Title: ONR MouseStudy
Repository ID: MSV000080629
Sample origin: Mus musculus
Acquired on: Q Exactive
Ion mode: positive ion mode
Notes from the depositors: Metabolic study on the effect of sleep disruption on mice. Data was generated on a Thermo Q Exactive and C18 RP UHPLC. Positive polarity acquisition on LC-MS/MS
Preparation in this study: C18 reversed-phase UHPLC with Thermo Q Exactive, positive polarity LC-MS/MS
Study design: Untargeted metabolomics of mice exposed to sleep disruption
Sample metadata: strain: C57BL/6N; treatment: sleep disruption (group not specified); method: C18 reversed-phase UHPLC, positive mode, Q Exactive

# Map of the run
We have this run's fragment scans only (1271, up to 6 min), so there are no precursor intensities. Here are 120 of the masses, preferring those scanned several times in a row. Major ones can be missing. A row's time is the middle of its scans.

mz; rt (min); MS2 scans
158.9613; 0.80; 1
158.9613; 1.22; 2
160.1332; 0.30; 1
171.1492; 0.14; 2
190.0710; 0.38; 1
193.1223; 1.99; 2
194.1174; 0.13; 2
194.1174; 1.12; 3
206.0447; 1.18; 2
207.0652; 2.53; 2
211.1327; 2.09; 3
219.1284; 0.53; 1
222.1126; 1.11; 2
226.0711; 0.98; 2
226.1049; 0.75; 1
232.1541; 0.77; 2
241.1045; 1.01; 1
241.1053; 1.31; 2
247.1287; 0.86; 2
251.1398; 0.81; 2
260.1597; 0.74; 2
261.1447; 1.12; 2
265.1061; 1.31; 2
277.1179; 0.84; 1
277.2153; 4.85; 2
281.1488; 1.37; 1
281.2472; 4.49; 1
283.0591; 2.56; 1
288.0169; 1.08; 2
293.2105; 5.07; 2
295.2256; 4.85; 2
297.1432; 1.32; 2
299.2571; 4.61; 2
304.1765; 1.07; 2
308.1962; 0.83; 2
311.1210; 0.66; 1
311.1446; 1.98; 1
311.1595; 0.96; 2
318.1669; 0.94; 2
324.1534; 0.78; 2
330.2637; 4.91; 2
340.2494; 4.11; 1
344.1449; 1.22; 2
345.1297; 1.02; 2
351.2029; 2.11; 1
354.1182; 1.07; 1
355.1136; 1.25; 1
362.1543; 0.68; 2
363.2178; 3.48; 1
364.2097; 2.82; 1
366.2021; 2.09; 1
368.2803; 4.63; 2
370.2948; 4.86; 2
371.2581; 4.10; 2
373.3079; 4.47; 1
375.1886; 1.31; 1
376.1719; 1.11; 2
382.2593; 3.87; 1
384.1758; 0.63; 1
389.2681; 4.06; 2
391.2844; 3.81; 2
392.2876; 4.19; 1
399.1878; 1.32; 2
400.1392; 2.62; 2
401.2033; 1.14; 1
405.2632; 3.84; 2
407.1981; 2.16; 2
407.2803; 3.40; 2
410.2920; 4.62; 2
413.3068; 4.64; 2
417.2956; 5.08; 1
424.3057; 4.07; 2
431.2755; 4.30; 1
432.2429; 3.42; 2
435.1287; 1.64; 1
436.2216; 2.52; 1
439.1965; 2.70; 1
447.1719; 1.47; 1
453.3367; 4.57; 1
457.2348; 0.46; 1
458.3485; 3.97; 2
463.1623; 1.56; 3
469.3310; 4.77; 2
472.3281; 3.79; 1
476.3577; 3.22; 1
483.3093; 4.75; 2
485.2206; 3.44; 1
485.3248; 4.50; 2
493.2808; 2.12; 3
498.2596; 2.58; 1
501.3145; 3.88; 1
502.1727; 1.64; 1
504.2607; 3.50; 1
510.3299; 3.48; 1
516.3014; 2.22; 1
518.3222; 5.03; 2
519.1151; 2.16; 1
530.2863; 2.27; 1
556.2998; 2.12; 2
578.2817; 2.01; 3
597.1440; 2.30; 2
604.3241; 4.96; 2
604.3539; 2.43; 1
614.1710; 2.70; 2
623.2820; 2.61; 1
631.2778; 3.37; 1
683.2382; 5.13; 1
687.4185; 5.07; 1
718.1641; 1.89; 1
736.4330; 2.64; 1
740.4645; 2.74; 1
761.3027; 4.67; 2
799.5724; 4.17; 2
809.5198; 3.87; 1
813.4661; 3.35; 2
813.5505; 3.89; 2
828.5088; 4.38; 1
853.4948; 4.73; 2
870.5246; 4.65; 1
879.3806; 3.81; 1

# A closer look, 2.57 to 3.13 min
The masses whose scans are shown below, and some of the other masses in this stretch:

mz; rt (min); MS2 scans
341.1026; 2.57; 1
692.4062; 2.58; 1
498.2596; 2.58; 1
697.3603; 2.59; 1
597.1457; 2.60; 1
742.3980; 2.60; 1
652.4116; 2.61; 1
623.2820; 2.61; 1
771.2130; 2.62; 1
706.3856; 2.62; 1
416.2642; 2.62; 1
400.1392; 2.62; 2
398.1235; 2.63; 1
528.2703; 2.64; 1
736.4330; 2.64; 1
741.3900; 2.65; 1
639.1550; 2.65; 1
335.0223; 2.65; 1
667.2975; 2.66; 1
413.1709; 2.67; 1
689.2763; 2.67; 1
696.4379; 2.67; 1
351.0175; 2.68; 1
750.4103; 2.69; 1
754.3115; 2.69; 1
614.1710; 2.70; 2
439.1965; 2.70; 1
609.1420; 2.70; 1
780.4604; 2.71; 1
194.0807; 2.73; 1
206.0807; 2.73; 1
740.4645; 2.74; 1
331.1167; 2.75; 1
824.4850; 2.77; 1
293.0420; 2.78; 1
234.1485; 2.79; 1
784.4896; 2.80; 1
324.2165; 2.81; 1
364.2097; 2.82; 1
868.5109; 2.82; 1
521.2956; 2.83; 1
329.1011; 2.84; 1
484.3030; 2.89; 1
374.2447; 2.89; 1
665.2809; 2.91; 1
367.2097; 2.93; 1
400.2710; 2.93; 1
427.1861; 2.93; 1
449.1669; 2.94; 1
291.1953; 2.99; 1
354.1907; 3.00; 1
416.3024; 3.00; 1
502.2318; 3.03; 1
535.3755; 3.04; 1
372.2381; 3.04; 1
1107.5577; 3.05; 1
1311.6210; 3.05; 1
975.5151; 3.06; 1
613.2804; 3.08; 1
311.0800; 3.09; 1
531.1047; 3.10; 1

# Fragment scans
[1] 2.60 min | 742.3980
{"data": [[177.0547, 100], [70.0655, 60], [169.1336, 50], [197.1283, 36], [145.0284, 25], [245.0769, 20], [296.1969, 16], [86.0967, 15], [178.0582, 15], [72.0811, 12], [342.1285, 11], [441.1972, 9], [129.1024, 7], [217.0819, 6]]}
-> Likely formula C33H55N7O12 ([M+H]+, ion C33H56N7O12+). A better scan would help confirm this. Estimated probability 0.90.
Annotated peaks: 70.0655: C4H8N+; 72.0811: C4H10N+; 86.0967: C5H12N+; 129.1024: C6H13N2O+; 145.0284: C9H5O2+; 169.1336: C9H17N2O+; 177.0547: C10H9O3+; 197.1283: C10H17N2O2+; 217.0819: C8H13N2O5+; 296.1969: C15H26N3O3+

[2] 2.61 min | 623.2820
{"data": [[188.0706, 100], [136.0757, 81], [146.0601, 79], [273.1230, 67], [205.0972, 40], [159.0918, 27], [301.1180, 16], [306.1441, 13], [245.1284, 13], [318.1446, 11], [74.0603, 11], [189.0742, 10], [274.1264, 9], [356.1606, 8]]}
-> Tentative composition C31H39N6O8+. Estimated probability 0.76.
Annotated peaks: 74.0603: C3H8NO+; 136.0757: C8H10NO+; 146.0601: C9H8NO+; 159.0918: C10H11N2+; 188.0706: C11H10NO2+; 205.0972: C11H13N2O2+; 245.1284: C14H17N2O2+; 273.1230: C15H17N2O3+; 306.1441: C15H20N3O4+; 318.1446: C16H20N3O4+; 356.1606: C19H22N3O4+

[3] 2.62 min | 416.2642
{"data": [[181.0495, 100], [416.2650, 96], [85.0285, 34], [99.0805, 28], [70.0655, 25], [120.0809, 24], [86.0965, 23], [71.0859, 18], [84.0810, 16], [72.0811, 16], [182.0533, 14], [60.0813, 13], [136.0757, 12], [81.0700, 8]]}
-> A weak lead: CAR 14:2;O3, C21H37NO7, [M+H]+. A better scan would help confirm this. Estimated probability 0.54.
Annotated peaks: 60.0813: C3H10N+; 70.0655: C4H8N+; 71.0859: C5H11+; 72.0811: C4H10N+; 81.0700: C6H9+; 84.0810: C5H10N+; 85.0285: C4H5O2+; 86.0965: C5H12N+; 99.0805: C6H11O+; 120.0809: C8H10N+; 136.0757: C8H10NO+; 181.0495: C9H9O4+; 416.2650: precursor

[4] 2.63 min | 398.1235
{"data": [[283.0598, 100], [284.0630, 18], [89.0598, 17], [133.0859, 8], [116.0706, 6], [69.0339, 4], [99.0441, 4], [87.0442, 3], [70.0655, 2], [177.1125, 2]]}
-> Fragments with one fitting formula: 116.0706 C5H10NO2+, 89.0598 C4H9O2+. Often a marker: 89.0598 (polyethylene glycol unit); isomers are possible.

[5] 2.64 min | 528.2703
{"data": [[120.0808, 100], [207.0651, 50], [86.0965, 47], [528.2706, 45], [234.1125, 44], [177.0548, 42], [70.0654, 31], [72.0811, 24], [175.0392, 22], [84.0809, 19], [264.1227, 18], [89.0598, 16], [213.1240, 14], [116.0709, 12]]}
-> Tentative composition C28H38N3O7+. Estimated probability 0.69.
Annotated peaks: 70.0654: C4H8N+; 72.0811: C4H10N+; 84.0809: C5H10N+; 86.0965: C5H12N+; 116.0709: C5H10NO2+; 120.0808: C8H10N+; 175.0392: C10H7O3+; 177.0548: C10H9O3+; 207.0651: C11H11O4+; 213.1240: C10H17N2O3+; 234.1125: C13H16NO3+; 264.1227: C14H18NO4+; 528.2706: precursor
Ranked candidates for C28H37N3O7 [M+H]+: COc1cc(C=CC(=O)NCCCNCCCCNC(=O)C=Cc2cc(OC)c(O)c(OC)c2)ccc1O 0.06; COc1cc(C=CC(=O)NCCCN(CCCCN)C(=O)C=Cc2cc(OC)c(O)c(OC)c2)ccc1O 0.04; COc1cc(C=CC(=O)NCCCCN(CCCN)C(=O)C=Cc2cc(OC)c(O)c(OC)c2)ccc1O 0.03; COc1cc(C=CC(=O)NCCCCNCCCNC(=O)C=Cc2cc(OC)c(O)c(OC)c2)ccc1O 0.03; none of these 0.84

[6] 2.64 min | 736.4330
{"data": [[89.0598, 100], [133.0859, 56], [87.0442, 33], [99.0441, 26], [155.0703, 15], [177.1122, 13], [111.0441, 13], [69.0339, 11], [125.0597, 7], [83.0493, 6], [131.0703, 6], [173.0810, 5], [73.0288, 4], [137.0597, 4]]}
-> Likely formula C32H62O17 ([M+NH4]+, ion C32H66NO17+). Estimated probability 0.88.
Annotated peaks: 69.0339: C4H5O+; 73.0288: C3H5O2+; 83.0493: C5H7O+; 87.0442: C4H7O2+; 89.0598: C4H9O2+; 99.0441: C5H7O2+; 111.0441: C6H7O2+; 125.0597: C7H9O2+; 131.0703: C6H11O3+; 133.0859: C6H13O3+; 137.0597: C8H9O2+; 155.0703: C8H11O3+; 173.0810: C8H13O4+; 177.1122: C8H17O4+
Ranked candidates for C32H62O17 [M+NH4]+: OCCOCCOCCOCCOCCOCCOCCOC1COC2C(OCCOCCOCCOCCOCCOCCO)COC12 (in silico) 0.12; none of these 0.88

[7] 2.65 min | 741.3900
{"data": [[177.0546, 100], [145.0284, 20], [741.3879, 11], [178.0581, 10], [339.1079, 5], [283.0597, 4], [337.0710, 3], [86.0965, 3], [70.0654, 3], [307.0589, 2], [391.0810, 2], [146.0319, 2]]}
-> Elutes with scan 6, and together they fit one molecule, C32H62O17, as [M+NH4]+ there and [M+Na]+ here. From this scan alone: Tentative composition C36H53N8O9+. A better scan would help confirm this. Estimated probability 0.53.
Annotated peaks: 145.0284: C9H5O2+; 177.0546: C10H9O3+; 283.0597: C16H11O5+; 741.3879: precursor

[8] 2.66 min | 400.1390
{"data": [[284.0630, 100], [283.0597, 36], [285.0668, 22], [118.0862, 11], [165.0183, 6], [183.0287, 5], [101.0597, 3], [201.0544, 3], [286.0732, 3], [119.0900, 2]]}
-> Tentative composition C21H22NO7+. A better scan would help confirm this. Much of the strong signal is not assigned to this ion.

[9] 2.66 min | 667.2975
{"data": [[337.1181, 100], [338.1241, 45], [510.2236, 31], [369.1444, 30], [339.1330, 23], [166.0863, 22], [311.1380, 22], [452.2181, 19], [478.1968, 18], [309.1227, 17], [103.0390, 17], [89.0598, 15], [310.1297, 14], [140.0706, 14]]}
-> Tentative composition C34H43N4O10+. Estimated probability 0.72.
Annotated peaks: 103.0390: C4H7O3+; 140.0706: C7H10NO2+; 166.0863: C9H12NO2+; 309.1227: C18H17N2O3+; 310.1297: C15H20NO6+; 311.1380: C18H19N2O3+; 337.1181: C19H17N2O4+; 339.1330: C19H19N2O4+; 369.1444: C20H21N2O5+; 452.2181: C25H30N3O5+; 478.1968: C26H28N3O6+; 510.2236: C27H32N3O7+

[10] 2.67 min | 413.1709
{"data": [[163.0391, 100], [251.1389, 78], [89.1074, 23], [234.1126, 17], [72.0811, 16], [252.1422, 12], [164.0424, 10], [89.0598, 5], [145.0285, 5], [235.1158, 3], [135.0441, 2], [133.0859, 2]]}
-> [M+H]+ of C22H24N2O6; best candidate, uncertain: Dicaffeoylputrescine, O=C(C=Cc1ccc(O)c(O)c1)NCCCCNC(=O)C=Cc1ccc(O)c(O)c1. Estimated probability 0.65. Likely class: Cinnamic acids and derivatives.
Annotated peaks: 72.0811: C4H10N+; 89.1074: C4H13N2+; 145.0285: C9H5O2+; 163.0391: C9H7O3+; 234.1126: C13H16NO3+; 251.1389: C13H19N2O3+
Ranked candidates for C22H24N2O6 [M+H]+: Dicaffeoylputrescine, O=C(C=Cc1ccc(O)c(O)c1)NCCCCNC(=O)C=Cc1ccc(O)c(O)c1 0.65; none of these 0.35

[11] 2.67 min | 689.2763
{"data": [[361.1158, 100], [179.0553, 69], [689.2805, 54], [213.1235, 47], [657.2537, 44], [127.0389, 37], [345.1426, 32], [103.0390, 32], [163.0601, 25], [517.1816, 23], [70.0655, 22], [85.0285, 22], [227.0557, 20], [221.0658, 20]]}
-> Fragments with one fitting formula: 103.0390 C4H7O3+, 85.0285 C4H5O2+, 70.0655 C4H8N+. Often a marker: 70.0655 (proline immonium); isomers are possible. Formula candidates: C30H45N2O16+, score 0.11.

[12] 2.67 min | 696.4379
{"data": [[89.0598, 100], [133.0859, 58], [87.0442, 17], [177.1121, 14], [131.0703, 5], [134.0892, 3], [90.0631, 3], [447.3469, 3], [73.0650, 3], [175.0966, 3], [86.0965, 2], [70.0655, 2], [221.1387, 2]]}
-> Likely HO-PEG15-OH, OCCOCCOCCOCCOCCOCCOCCOCCOCCOCCOCCOCCOCCOCCOCCO (C30H62O16, [M+NH4]+). Estimated probability 0.89. Likely class: Organooxygen compounds.
Annotated peaks: 87.0442: C4H7O2+; 89.0598: C4H9O2+ (*CCOCCO); 131.0703: C6H11O3+; 133.0859: C6H13O3+ (*CCOCCOCCO); 177.1121: C8H17O4+ (*CCOCCOCCOCCO)
Ranked candidates for C30H62O16 [M+NH4]+: HO-PEG15-OH, OCCOCCOCCOCCOCCOCCOCCOCCOCCOCCOCCOCCOCCOCCOCCO 0.89; none of these 0.11

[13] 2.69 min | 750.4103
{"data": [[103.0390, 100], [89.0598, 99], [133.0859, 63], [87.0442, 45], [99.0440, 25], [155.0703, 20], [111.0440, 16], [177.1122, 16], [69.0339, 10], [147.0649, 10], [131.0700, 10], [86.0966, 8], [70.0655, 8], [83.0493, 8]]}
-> Likely formula C32H60O18 ([M+NH4]+, ion C32H64NO18+). Estimated probability 0.78.
Annotated peaks: 69.0339: C4H5O+; 83.0493: C5H7O+; 87.0442: C4H7O2+; 89.0598: C4H9O2+; 99.0440: C5H7O2+; 103.0390: C4H7O3+; 111.0440: C6H7O2+; 131.0700: C6H11O3+; 133.0859: C6H13O3+; 147.0649: C6H11O4+; 155.0703: C8H11O3+; 177.1122: C8H17O4+

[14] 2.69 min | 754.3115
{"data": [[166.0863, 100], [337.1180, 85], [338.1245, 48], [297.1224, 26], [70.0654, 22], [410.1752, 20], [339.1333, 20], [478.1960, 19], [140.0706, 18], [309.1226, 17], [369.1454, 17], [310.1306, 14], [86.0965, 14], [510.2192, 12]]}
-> Fragments with one fitting formula: 86.0965 C5H12N+, 70.0654 C4H8N+. Often a marker: 70.0654 (proline immonium); isomers are possible.

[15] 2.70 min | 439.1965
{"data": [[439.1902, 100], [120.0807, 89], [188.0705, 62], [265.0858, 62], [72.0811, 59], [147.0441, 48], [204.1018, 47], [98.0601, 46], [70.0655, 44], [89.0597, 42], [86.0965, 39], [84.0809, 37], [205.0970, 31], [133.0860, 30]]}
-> Formula candidates: C23H27N4O5+, score 0.68. If right, neutral C23H26N4O5, [M+H]+. Assuming C23H27N4O5+: assigned ions: 265.0858 C17H13O3+, 205.0970 C11H13N2O2+, 204.1018 C12H14NO2+, 188.0705 C11H10NO2+, 147.0441 C9H7O2+, 120.0807 C8H10N+, 98.0601 C5H8NO+, 86.0965 C5H12N+, 84.0809 C5H10N+, 72.0811 C4H10N+, 70.0655 C4H8N+.

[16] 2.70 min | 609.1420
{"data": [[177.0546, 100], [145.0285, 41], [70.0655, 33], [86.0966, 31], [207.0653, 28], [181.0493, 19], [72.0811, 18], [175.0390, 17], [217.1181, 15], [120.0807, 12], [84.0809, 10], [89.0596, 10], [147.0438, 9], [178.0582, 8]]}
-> Fragments with one fitting formula: 120.0807 C8H10N+, 89.0596 C4H9O2+, 86.0966 C5H12N+, 84.0809 C5H10N+, 72.0811 C4H10N+, 70.0655 C4H8N+. Often a marker: 86.0966 (leucine or isoleucine immonium), 70.0655 (proline immonium); isomers are possible. Formula candidates: C22H29N2O18+, score 0.13.

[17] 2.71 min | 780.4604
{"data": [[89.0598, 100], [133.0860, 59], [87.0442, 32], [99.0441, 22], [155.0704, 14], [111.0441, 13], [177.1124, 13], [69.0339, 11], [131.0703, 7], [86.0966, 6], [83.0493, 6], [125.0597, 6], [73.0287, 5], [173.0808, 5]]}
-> Fragments with one fitting formula: 155.0704 C8H11O3+, 131.0703 C6H11O3+, 89.0598 C4H9O2+, 87.0442 C4H7O2+, 86.0966 C5H12N+, 83.0493 C5H7O+, 69.0339 C4H5O+. Often a marker: 89.0598 (polyethylene glycol unit); isomers are possible.

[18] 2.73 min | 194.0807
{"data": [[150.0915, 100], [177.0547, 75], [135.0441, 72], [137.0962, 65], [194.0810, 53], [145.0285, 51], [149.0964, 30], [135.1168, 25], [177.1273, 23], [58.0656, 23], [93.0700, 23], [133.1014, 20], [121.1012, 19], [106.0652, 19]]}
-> Tentative composition C10H12NO3+. Estimated probability 0.54.
Annotated peaks: 58.0656: C3H8N+; 93.0700: C7H9+; 106.0652: C7H8N+ (loss of C3H4O3); 135.0441: C8H7O2+ (loss of C2H5NO); 145.0285: C9H5O2+; 150.0915: C9H12NO+ (loss of CO2); 177.0547: C10H9O3+ (loss of NH3); 194.0810: precursor

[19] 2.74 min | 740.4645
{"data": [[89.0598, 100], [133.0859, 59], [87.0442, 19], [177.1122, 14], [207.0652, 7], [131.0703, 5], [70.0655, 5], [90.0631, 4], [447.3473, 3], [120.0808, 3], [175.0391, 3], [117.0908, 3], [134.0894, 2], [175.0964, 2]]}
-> Likely HO-PEG16-OH, OCCOCCOCCOCCOCCOCCOCCOCCOCCOCCOCCOCCOCCOCCOCCOCCO (C32H66O17, [M+NH4]+). Estimated probability 0.83. Likely class: Organooxygen compounds.
Annotated peaks: 87.0442: C4H7O2+; 89.0598: C4H9O2+ (*CCOCCO); 131.0703: C6H11O3+; 133.0859: C6H13O3+ (*CCOCCOCCO); 177.1122: C8H17O4+ (*CCOCCOCCOCCO); 207.0652: C11H11O4+
Ranked candidates for C32H66O17 [M+NH4]+: HO-PEG16-OH, OCCOCCOCCOCCOCCOCCOCCOCCOCCOCCOCCOCCOCCOCCOCCOCCO 0.83; none of these 0.17

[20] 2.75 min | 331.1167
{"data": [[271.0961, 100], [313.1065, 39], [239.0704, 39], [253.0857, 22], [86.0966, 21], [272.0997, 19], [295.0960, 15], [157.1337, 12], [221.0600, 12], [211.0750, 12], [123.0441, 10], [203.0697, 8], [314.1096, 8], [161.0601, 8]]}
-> Neutral losses: H2O to 313.1065, 2 H2O to 295.0960, C2H4O2 to 271.0961. Fragments with one fitting formula: 157.1337 C8H17N2O+, 86.0966 C5H12N+. Often a marker: 86.0966 (leucine or isoleucine immonium); isomers are possible.

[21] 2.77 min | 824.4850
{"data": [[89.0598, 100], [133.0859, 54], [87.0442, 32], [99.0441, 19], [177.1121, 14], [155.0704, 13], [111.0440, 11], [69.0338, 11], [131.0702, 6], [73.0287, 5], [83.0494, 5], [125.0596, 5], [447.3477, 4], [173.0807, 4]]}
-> Tentative composition C36H74NO19+. Estimated probability 0.59.
Annotated peaks: 69.0338: C4H5O+; 73.0287: C3H5O2+; 83.0494: C5H7O+; 87.0442: C4H7O2+; 89.0598: C4H9O2+; 99.0441: C5H7O2+; 111.0440: C6H7O2+; 125.0596: C7H9O2+; 131.0702: C6H11O3+; 133.0859: C6H13O3+; 155.0704: C8H11O3+; 177.1121: C8H17O4+; 447.3477: C28H47O4+
Ranked candidates for C36H70O19 [M+NH4]+: OCCOCCOCCOCCOCCOCCOCCOCCOC1COC2C(OCCOCCOCCOCCOCCOCCOCCO)COC12 (in silico) 0.09; OCCOCCOCCOCCOCCOCCOCCOCCOCCOC1COC2C(OCCOCCOCCOCCOCCOCCO)COC12 (in silico) 0.03; none of these 0.88

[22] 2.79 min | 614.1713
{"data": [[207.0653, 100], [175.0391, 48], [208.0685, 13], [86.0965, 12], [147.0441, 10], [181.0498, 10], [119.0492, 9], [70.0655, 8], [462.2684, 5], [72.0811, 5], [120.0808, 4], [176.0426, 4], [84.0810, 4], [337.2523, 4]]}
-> Composition C26H32NO16+; not identified further. Estimated probability 0.94.
Annotated peaks: 119.0492: C8H7O+; 147.0441: C9H7O2+; 175.0391: C10H7O3+; 181.0498: C9H9O4+; 207.0653: C11H11O4+

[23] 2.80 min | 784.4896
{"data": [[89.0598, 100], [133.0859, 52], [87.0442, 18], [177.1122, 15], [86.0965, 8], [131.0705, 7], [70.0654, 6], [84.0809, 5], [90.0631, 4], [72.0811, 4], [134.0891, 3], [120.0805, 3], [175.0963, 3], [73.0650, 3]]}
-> Likely HO-PEG17-OH, OCCOCCOCCOCCOCCOCCOCCOCCOCCOCCOCCOCCOCCOCCOCCOCCOCCO (C34H70O18, [M+NH4]+). Estimated probability 0.86. Likely class: Organooxygen compounds.
Annotated peaks: 87.0442: C4H7O2+; 89.0598: C4H9O2+ (*CCOCCO); 131.0705: C6H11O3+; 133.0859: C6H13O3+ (*CCOCCOCCO); 177.1122: C8H17O4+ (*CCOCCOCCOCCO)
Ranked candidates for C34H70O18 [M+NH4]+: HO-PEG17-OH, OCCOCCOCCOCCOCCOCCOCCOCCOCCOCCOCCOCCOCCOCCOCCOCCOCCO 0.86; none of these 0.14

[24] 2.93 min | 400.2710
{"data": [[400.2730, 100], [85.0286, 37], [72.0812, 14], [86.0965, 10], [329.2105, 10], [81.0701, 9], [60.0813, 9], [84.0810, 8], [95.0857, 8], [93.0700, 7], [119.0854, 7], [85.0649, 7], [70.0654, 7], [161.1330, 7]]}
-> [M+H]+ of CAR 14:2;O2, C21H37NO6 (rule-based lipid annotation).
Annotated peaks: 60.0813: C3H10N+; 70.0654: C4H8N+; 72.0812: C4H10N+; 81.0701: C6H9+; 84.0810: C5H10N+; 85.0286: C4H5O2+; 85.0649: C5H9O+; 86.0965: C5H12N+; 93.0700: C7H9+; 95.0857: C7H11+; 119.0854: C9H11+; 161.1330: C12H17+; 329.2105: C21H29O3+; 400.2730: precursor

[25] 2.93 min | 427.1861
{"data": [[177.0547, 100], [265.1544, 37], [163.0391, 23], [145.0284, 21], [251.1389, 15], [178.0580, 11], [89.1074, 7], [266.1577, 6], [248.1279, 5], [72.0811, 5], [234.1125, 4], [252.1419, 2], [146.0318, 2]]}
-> Likely formula C23H26N2O6 ([M+H]+, ion C23H27N2O6+). Estimated probability 1.00. Likely class: Phenols.
Annotated peaks: 72.0811: C4H10N+; 89.1074: C4H13N2+; 145.0284: C9H5O2+; 163.0391: C9H7O3+; 177.0547: C10H9O3+; 248.1279: C14H18NO3+; 251.1389: C13H19N2O3+; 265.1544: C14H21N2O3+
Ranked candidates for C23H26N2O6 [M+H]+: COc1cc(C=CC(=O)NCCCCNC(=O)C=Cc2ccc(O)c(O)c2)ccc1O (in silico) 0.20; none of these 0.80

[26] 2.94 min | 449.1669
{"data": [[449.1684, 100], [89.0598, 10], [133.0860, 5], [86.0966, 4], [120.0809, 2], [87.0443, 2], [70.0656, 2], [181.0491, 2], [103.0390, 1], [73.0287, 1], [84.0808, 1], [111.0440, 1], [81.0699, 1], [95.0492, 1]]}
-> Elutes with scan 25, and together they fit one molecule, C23H26N2O6, as [M+H]+ there and [M+Na]+ here. That would make the ion C23H26N2NaO6+.
Annotated peaks: 70.0656: C4H8N+; 73.0287: C3H5O2+; 81.0699: C6H9+; 84.0808: C5H10N+; 86.0966: C5H12N+; 87.0443: C4H7O2+; 95.0492: C6H7O+; 103.0390: C4H7O3+; 111.0440: C6H7O2+; 120.0809: C8H10N+; 181.0491: C9H9O4+; 449.1684: precursor

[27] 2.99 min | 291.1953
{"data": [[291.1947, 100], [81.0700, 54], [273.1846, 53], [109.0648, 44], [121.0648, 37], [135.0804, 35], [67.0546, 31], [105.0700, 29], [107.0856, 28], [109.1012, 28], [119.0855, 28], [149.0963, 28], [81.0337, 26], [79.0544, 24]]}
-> Level 4: C18H27O3+.
Annotated peaks: 67.0546: C5H7+; 79.0544: C6H7+; 81.0337: C5H5O+; 81.0700: C6H9+; 105.0700: C8H9+; 107.0856: C8H11+; 109.0648: C7H9O+; 109.1012: C8H13+; 119.0855: C9H11+; 121.0648: C8H9O+; 135.0804: C9H11O+; 149.0963: C10H13O+; 273.1846: C18H25O2+ (loss of H2O); 291.1947: precursor

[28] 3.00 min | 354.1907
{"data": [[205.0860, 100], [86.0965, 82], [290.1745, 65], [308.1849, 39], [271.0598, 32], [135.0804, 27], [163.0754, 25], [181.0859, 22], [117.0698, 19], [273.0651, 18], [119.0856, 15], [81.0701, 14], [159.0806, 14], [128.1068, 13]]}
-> Likely formula C18H27NO6 ([M+H]+, ion C18H28NO6+). Estimated probability 0.95. Likely class: Carboxylic acids and derivatives.
Annotated peaks: 81.0701: C6H9+; 86.0965: C5H12N+; 117.0698: C9H9+; 119.0856: C9H11+; 128.1068: C7H14NO+; 135.0804: C9H11O+; 159.0806: C11H11O+; 163.0754: C10H11O2+; 181.0859: C10H13O3+; 205.0860: C12H13O3+; 290.1745: C17H24NO3+ (loss of CH2O2 + H2O); 308.1849: C17H26NO4+ (loss of CH2O2)
Ranked candidates for C18H27NO6 [M+H]+: CCC(C)C(NC(=O)CC1CCC(=O)C1CC=CCC(=O)O)C(=O)O 0.48; none of these 0.52

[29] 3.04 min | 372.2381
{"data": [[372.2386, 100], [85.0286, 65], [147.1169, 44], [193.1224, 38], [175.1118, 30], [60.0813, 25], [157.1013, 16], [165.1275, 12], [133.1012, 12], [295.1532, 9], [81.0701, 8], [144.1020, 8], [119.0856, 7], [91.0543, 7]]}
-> Fragments are those of a acylcarnitine. Mass fits CAR 12:2;O2, C19H33NO6, as [M+H]+.
Annotated peaks: 60.0813: C3H10N+; 81.0701: C6H9+; 85.0286: C4H5O2+; 91.0543: C7H7+; 119.0856: C9H11+; 133.1012: C10H13+; 144.1020: C7H14NO2+; 147.1169: C11H15+; 157.1013: C12H13+; 165.1275: C11H17O+; 175.1118: C12H15O+; 193.1224: C12H17O2+; 295.1532: C16H23O5+; 372.2386: precursor

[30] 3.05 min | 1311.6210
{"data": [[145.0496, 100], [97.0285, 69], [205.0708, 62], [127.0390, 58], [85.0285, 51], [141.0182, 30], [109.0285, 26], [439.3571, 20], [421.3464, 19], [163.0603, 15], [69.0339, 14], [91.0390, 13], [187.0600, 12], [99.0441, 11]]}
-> Composition C61H99O30+; not identified further. Estimated probability 0.92.
Annotated peaks: 69.0339: C4H5O+; 85.0285: C4H5O2+; 91.0390: C3H7O3+; 97.0285: C5H5O2+; 99.0441: C5H7O2+; 109.0285: C6H5O2+; 127.0390: C6H7O3+; 141.0182: C6H5O4+; 145.0496: C6H9O4+; 163.0603: C6H11O5+; 187.0600: C8H11O5+; 205.0708: C8H13O6+; 421.3464: C30H45O+; 439.3571: C30H47O2+

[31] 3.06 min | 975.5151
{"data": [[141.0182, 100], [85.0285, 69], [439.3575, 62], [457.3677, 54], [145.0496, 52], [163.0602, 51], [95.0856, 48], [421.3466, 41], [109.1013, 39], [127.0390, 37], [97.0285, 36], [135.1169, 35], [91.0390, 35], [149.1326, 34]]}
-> Composition C48H79O20+; not identified further. Estimated probability 1.00.
Annotated peaks: 85.0285: C4H5O2+; 91.0390: C3H7O3+; 95.0856: C7H11+; 97.0285: C5H5O2+; 109.1013: C8H13+; 127.0390: C6H7O3+; 135.1169: C10H15+; 141.0182: C6H5O4+; 145.0496: C6H9O4+; 149.1326: C11H17+; 163.0602: C6H11O5+; 421.3466: C30H45O+; 439.3575: C30H47O2+; 457.3677: C30H49O3+

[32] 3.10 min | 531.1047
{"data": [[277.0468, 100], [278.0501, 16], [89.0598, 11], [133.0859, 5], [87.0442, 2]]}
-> Composition C30H20NaO8+; not identified further. Estimated probability 0.94.
Annotated peaks: 277.0468: C15H10NaO4+

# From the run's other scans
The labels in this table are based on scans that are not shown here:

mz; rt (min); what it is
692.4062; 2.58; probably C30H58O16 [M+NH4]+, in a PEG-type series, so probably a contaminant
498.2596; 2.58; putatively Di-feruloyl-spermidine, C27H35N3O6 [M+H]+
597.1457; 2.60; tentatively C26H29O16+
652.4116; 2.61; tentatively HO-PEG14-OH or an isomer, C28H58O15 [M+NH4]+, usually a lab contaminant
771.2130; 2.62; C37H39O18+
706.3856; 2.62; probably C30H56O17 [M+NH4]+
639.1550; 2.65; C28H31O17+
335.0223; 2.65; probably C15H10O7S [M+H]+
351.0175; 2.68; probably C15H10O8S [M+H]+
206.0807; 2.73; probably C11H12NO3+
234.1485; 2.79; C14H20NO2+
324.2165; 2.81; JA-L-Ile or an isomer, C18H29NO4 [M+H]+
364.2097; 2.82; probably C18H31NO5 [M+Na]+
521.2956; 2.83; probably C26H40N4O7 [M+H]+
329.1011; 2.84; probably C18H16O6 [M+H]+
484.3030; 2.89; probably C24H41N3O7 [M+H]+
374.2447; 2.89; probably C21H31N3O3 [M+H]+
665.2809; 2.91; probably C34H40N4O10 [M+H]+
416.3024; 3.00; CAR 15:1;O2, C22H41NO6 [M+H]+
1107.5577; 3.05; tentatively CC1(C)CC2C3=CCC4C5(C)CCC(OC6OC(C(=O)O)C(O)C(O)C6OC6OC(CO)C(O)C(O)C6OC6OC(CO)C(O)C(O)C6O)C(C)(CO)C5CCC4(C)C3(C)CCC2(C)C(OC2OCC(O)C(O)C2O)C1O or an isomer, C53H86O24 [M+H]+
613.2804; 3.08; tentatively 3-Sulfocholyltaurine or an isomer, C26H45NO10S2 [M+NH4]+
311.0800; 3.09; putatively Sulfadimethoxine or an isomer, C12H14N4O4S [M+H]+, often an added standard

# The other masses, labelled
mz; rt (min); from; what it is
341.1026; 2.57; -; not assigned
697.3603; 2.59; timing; probably [M+Na]+ of the molecule that gives 692.4062 (C30H58O16), in a PEG-type series, so probably a contaminant
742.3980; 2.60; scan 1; probably C33H55N7O12 [M+H]+
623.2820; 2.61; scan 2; tentatively C31H39N6O8+
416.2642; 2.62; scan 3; tentatively CAR 14:2;O3, C21H37NO7 [M+H]+
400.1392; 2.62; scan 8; tentatively C21H22NO7+ (the spectrum may be mixed)
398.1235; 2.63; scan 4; not assigned
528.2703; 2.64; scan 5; tentatively C28H38N3O7+
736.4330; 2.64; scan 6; probably C32H62O17 [M+NH4]+, in a PEG-type series, so probably a contaminant
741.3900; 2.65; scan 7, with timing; tentatively C36H53N8O9+, though it may just be [M+Na]+ of the molecule that gives 736.4330 (C32H62O17)
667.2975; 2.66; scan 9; tentatively C34H43N4O10+
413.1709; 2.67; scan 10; tentatively Dicaffeoylputrescine, C22H24N2O6 [M+H]+
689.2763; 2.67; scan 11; not assigned
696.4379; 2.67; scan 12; likely HO-PEG15-OH, C30H62O16 [M+NH4]+, usually a lab contaminant
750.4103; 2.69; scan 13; probably C32H60O18 [M+NH4]+
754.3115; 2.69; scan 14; not assigned
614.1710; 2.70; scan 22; C26H32NO16+
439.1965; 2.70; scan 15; not assigned
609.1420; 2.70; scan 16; not assigned
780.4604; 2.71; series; likely an ethoxylated polymer, in a series with steps of C2H4O
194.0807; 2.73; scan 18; tentatively C10H12NO3+
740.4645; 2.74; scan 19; likely HO-PEG16-OH, C32H66O17 [M+NH4]+, usually a lab contaminant
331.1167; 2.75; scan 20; not assigned
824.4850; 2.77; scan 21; tentatively C36H74NO19+, in a PEG-type series, so probably a contaminant
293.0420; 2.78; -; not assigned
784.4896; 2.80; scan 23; likely HO-PEG17-OH, C34H70O18 [M+NH4]+, usually a lab contaminant
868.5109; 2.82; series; likely an ethoxylated polymer, in a series with steps of C2H4O
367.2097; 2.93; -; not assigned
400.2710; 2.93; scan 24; CAR 14:2;O2, C21H37NO6 [M+H]+
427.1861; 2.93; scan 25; probably C23H26N2O6 [M+H]+
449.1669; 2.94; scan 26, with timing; probably [M+Na]+ of the molecule that gives 427.1861 (C23H26N2O6)
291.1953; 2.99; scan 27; C18H27O3+
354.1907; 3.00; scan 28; probably C18H27NO6 [M+H]+
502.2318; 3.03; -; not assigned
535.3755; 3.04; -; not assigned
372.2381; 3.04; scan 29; CAR 12:2;O2, C19H33NO6 [M+H]+
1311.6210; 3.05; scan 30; C61H99O30+
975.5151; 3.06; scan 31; C48H79O20+
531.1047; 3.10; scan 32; C30H20NaO8+

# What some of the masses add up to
- At 2.58 min, 2 masses probably come from one molecule, C30H58O16, in a PEG-type series, so probably a contaminant: 692.4062 [M+NH4]+ and 697.3603 [M+Na]+.
- At 2.93 min, 2 masses probably come from one molecule, C23H26N2O6: 427.1861 [M+H]+ and 449.1669 [M+Na]+.